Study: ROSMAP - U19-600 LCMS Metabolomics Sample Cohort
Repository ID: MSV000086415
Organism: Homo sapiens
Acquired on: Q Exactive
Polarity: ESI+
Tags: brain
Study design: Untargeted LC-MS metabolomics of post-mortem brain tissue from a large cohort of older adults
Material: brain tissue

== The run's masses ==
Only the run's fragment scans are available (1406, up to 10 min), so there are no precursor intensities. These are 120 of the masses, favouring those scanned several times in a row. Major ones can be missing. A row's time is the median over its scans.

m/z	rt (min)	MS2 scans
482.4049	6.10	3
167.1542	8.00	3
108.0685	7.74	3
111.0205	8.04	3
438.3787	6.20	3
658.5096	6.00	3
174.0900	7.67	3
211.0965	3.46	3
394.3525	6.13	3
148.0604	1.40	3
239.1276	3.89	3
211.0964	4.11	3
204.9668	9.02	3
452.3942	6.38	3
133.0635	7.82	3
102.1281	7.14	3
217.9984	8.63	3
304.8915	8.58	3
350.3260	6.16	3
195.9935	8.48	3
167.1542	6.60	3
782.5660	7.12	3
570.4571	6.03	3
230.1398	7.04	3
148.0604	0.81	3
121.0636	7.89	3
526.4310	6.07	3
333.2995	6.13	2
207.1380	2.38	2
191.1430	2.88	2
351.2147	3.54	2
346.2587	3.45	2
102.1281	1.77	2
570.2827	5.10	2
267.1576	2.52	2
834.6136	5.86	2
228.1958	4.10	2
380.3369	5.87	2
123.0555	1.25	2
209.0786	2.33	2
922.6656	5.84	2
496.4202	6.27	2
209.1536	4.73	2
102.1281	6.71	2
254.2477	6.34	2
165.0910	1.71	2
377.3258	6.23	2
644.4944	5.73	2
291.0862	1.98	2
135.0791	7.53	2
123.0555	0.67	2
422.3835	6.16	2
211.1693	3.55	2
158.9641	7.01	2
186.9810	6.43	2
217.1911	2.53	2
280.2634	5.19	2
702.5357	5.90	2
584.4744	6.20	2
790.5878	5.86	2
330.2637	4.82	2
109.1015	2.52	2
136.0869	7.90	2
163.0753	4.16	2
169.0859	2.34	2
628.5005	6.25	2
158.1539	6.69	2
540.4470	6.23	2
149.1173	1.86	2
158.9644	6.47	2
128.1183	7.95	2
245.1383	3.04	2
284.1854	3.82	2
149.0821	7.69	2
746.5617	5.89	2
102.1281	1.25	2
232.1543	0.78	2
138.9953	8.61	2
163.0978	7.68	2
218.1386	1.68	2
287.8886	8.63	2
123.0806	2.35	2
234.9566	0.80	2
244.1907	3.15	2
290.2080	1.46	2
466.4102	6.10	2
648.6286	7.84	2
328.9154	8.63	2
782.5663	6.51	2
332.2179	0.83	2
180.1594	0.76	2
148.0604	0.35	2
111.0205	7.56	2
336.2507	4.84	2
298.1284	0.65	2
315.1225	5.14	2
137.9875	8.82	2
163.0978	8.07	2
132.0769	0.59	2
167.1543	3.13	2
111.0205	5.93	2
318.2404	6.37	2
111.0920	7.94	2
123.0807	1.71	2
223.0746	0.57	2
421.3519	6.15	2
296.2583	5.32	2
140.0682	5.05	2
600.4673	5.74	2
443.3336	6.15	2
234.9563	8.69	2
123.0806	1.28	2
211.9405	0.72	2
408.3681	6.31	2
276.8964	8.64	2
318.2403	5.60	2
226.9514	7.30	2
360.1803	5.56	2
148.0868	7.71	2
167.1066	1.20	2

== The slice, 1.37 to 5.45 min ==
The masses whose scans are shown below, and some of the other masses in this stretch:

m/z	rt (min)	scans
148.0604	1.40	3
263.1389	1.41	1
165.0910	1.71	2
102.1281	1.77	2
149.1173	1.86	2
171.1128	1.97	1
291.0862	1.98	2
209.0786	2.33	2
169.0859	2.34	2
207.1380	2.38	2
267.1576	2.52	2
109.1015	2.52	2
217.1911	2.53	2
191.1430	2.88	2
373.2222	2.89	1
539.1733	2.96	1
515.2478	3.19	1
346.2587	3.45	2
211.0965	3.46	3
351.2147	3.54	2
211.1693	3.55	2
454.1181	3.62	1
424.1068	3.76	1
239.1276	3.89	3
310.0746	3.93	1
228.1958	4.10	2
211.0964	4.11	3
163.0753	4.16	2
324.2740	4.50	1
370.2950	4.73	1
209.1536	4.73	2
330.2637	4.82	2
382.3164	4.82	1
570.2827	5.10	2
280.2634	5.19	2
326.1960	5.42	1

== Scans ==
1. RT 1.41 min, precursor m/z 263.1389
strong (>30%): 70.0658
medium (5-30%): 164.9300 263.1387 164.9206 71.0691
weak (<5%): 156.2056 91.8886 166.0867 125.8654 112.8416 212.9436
Likely formula C14H18N2O3 ([M+H]+, ion C14H19N2O3+). Estimated probability 0.98.
Assigned peaks:
70.0658 C4H8N+
263.1387 C14H19N2O3+ precursor
Candidates for C14H18N2O3 [M+H]+, with the chance of each:
Prolylyphenylalanine, O=C(O)C(Cc1ccccc1)NC(=O)C1CCCN1, p=0.46
something else, p=0.54

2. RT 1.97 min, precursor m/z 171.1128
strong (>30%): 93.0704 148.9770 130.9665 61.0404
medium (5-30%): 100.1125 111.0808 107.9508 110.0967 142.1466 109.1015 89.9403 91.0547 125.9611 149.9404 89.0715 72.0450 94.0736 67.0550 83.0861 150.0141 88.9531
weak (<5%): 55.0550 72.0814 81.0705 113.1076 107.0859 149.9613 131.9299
Likely formula C8H14N2O2 ([M+H]+, ion C8H15N2O2+). Estimated probability 0.95.
Assigned peaks:
55.0550 C4H7+
67.0550 C5H7+
72.0450 C3H6NO+ (C5H9NO lost)
72.0814 C4H10N+ (C4H5NO2 lost)
83.0861 C6H11+ (C2H4N2O2 lost)
89.0715 C3H9N2O+ (C5H6O lost)
91.0547 C7H7+
93.0704 C7H9+ (CH6N2O2 lost)
100.1125 C6H14N+ (C2HNO2 lost)
110.0967 C7H12N+ (CH3NO2 lost)
111.0808 C7H11O+ (CH4N2O lost)

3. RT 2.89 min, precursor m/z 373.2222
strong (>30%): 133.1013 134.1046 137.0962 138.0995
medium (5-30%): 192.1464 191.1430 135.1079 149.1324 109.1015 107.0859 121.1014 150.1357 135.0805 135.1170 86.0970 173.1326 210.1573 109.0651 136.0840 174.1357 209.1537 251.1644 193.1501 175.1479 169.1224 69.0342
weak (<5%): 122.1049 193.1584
Likely formula C19H32O7 ([M+H]+, ion C19H33O7+). Estimated probability 0.93.
Assigned peaks:
69.0342 C4H5O+
107.0859 C8H11+
109.0651 C7H9O+
109.1015 C8H13+
121.1014 C9H13+
133.1013 C10H13+
135.0805 C9H11O+
135.1170 C10H15+
137.0962 C9H13O+
149.1324 C11H17+
169.1224 C10H17O2+
173.1326 C13H17+
175.1479 C13H19+
191.1430 C13H19O+
193.1584 C13H21O+
209.1537 C13H21O2+
251.1644 C15H23O3+

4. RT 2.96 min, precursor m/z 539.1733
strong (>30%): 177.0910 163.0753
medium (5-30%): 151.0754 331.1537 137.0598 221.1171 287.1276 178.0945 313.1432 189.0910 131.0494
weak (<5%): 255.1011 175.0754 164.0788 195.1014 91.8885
Likely formula C23H32O13 ([M+Na]+, ion C23H32NaO13+). Another ion of the same compound would help confirm this. Estimated probability 0.79.
Assigned peaks:
131.0494 C9H7O+
137.0598 C8H9O2+
151.0754 C9H11O2+
163.0753 C10H11O2+
177.0910 C11H13O2+
189.0910 C12H13O2+
221.1171 C13H17O3+
287.1276 C17H19O4+
313.1432 C19H21O4+
331.1537 C19H23O5+

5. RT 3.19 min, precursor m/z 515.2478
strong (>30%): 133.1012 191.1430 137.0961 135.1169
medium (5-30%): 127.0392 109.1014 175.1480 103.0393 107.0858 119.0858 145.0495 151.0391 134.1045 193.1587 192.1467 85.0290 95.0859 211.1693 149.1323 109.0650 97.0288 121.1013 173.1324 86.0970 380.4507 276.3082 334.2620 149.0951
Likely formula C25H38O11 ([M+H]+, ion C25H39O11+). Estimated probability 0.95. Likely class: Saccharolipids.
Assigned peaks:
85.0290 C4H5O2+
95.0859 C7H11+
97.0288 C5H5O2+
103.0393 C4H7O3+
107.0858 C8H11+
109.0650 C7H9O+
109.1014 C8H13+
119.0858 C9H11+
121.1013 C9H13+
127.0392 C6H7O3+
133.1012 C10H13+
135.1169 C10H15+
137.0961 C9H13O+
145.0495 C6H9O4+
149.1323 C11H17+
151.0391 C8H7O3+
173.1324 C13H17+
175.1480 C13H19+
191.1430 C13H19O+
193.1587 C13H21O+
211.1693 C13H23O2+
Candidates for C25H38O11 [M+H]+, with the chance of each:
CC1=CC(=O)CC(C)(C)C1C=CC(C)OC1OC(CO)C(O)C(OC(=O)CC(C)(O)CC(=O)O)C1O (in silico), p=0.08
CC1=CC(=O)CC(C)(C)C1C=CC(C)OC1OC(COC(=O)CC(C)(O)CC(=O)O)C(O)C(O)C1O (in silico), p=0.07
something else, p=0.85

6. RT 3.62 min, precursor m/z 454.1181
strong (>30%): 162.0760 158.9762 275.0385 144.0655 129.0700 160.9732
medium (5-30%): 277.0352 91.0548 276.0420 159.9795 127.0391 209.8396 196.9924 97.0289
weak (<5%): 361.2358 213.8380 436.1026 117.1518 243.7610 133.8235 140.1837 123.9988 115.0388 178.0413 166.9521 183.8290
Likely formula C22H25Cl2NO5 ([M+H]+, ion C22H26Cl2NO5+). Estimated probability 0.97.
Assigned peaks:
91.0548 C7H7+
97.0289 C5H5O2+
115.0388 C5H7O3+
127.0391 C6H7O3+
129.0700 C10H9+
144.0655 C6H10NO3+
158.9762 C7H5Cl2+
162.0760 C6H12NO4+
178.0413 C10H9ClN+
196.9924 C10H7Cl2+
275.0385 C16H13Cl2+
Candidates for C22H25Cl2NO5 [M+H]+, with the chance of each:
OCC1OC(NC2CCC(c3ccc(Cl)c(Cl)c3)c3ccccc32)C(O)C(O)C1O, p=0.11
O=C(CNC1CCC(c2ccc(Cl)c(Cl)c2)c2ccccc21)C(O)C(O)C(O)CO (in silico), p=0.04
something else, p=0.85

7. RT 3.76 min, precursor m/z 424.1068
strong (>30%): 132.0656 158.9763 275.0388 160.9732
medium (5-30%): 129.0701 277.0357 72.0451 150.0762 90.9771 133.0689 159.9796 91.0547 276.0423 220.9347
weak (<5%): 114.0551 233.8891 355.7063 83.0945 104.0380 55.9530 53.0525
Low-mass fragments fit 150.0762 C5H12NO4+, 132.0656 C5H10NO3+, 129.0701 C10H9+, 91.0547 C7H7+. Formula: undetermined. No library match.

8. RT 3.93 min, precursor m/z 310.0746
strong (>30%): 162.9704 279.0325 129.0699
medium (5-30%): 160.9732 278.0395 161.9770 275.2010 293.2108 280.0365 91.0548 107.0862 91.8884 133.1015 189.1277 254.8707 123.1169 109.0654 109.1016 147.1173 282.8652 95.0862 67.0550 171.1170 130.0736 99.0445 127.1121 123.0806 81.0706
Mass differences fit CH5N to 279.0325. Low-mass fragments fit 171.1170 C13H15+, 147.1173 C11H15+, 133.1015 C10H13+, 129.0699 C10H9+, 123.0806 C8H11O+, 109.1016 C8H13+, 109.0654 C7H9O+, 107.0862 C8H11+, 99.0445 C5H7O2+, 95.0862 C7H11+, 91.0548 C7H7+. Formula: undetermined. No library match.

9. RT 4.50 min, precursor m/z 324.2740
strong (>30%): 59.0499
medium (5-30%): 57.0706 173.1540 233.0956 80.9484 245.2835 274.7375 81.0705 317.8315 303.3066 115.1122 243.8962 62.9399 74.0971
Likely formula C16H34O5 ([M+NH4]+, ion C16H38NO5+). Estimated probability 0.92. Likely class: Organooxygen compounds.
Assigned peaks:
57.0706 C4H9+
59.0499 C3H7O+
81.0705 C6H9+
115.1122 C7H15O+
173.1540 C10H21O2+

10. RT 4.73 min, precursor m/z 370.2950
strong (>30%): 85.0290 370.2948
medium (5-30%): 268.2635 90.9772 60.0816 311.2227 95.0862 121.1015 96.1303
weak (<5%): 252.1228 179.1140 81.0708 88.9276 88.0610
CAR 14:1, C21H39NO4, [M+H]+; acylcarnitine by its class-specific fragments. The chain is known only by its carbons and double bonds.
Assigned peaks:
60.0816 C3H10N+
81.0708 C6H9+
85.0290 C4H5O2+
95.0862 C7H11+
121.1015 C9H13+
268.2635 C17H34NO+
311.2227 C18H31O4+ (C3H9N lost)
370.2948 C21H40NO4+ precursor

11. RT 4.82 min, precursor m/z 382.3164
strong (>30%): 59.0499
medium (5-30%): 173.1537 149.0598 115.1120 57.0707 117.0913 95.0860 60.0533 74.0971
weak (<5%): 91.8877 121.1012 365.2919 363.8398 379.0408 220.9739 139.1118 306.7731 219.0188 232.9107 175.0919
Likely formula C19H40O6 ([M+NH4]+, ion C19H44NO6+). Estimated probability 0.95.
Assigned peaks:
57.0707 C4H9+
59.0499 C3H7O+
95.0860 C7H11+
115.1120 C7H15O+
117.0913 C6H13O2+
173.1537 C10H21O2+
Candidates for C19H40O6 [M+NH4]+, with the chance of each:
5,8,11,14-tetramethyl-4,7,10,13,16-pentaoxaicosan-2-ol, CCCCOCC(C)OCC(C)OCC(C)OCC(C)OCC(C)O, p=0.21
CCCCOC(C)COC(C)COC(C)COC(C)COC(C)CO, p=0.10
CC(C)COC(C)COC(C)COC(C)COC(C)COC(C)CO, p=0.06
something else, p=0.63

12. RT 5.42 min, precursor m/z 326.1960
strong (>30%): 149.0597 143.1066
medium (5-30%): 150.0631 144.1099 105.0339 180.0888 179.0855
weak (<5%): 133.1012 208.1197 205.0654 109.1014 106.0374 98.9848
[M+NH4]+ of C17H24O5; best candidate, uncertain: 2-(2-hexanoyloxyethoxy)ethyl benzoate, CCCCCC(=O)OCCOCCOC(=O)c1ccccc1. Estimated probability 0.67. Likely class: Benzene and substituted derivatives.
Assigned peaks:
105.0339 C7H5O+
143.1066 C8H15O2+
149.0597 C9H9O2+
179.0855 C14H11+
Candidates for C17H24O5 [M+NH4]+, with the chance of each:
2-(2-hexanoyloxyethoxy)ethyl benzoate, CCCCCC(=O)OCCOCCOC(=O)c1ccccc1, p=0.67
2-[2-(2,2-dimethylbutanoyloxy)ethoxy]ethyl benzoate, CCC(C)(C)C(=O)OCCOCCOC(=O)c1ccccc1, p=0.03
something else, p=0.30

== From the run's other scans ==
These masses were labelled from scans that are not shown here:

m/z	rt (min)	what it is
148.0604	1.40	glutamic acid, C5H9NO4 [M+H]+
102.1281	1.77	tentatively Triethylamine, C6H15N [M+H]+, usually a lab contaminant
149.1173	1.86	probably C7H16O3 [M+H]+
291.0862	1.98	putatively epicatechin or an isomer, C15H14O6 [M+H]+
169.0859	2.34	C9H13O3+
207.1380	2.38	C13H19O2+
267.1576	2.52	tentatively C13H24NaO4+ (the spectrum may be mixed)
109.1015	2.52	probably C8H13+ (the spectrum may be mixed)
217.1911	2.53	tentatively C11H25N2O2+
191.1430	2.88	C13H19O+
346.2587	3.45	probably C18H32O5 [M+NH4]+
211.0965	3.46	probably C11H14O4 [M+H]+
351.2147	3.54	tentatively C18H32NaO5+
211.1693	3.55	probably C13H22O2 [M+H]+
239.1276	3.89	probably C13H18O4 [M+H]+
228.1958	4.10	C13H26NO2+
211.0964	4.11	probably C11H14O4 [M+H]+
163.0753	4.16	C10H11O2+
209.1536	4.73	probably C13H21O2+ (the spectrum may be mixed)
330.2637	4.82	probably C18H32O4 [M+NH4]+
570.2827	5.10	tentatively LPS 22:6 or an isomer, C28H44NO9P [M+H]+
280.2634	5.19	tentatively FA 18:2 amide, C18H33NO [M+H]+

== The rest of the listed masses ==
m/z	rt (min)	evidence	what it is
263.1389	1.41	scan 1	probably C14H18N2O3 [M+H]+
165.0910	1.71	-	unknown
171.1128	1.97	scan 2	probably C8H14N2O2 [M+H]+
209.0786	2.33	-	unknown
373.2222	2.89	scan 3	probably C19H32O7 [M+H]+
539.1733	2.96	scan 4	probably C23H32O13 [M+Na]+
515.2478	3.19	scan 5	probably C25H38O11 [M+H]+
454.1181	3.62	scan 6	probably C22H25Cl2NO5 [M+H]+
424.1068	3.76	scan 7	unknown
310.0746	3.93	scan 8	unknown
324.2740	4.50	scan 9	probably C16H34O5 [M+NH4]+
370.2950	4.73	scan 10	CAR 14:1, C21H39NO4 [M+H]+
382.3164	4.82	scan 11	probably C19H40O6 [M+NH4]+
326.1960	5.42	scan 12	tentatively 2-(2-hexanoyloxyethoxy)ethyl benzoate, C17H24O5 [M+NH4]+, usually a lab contaminant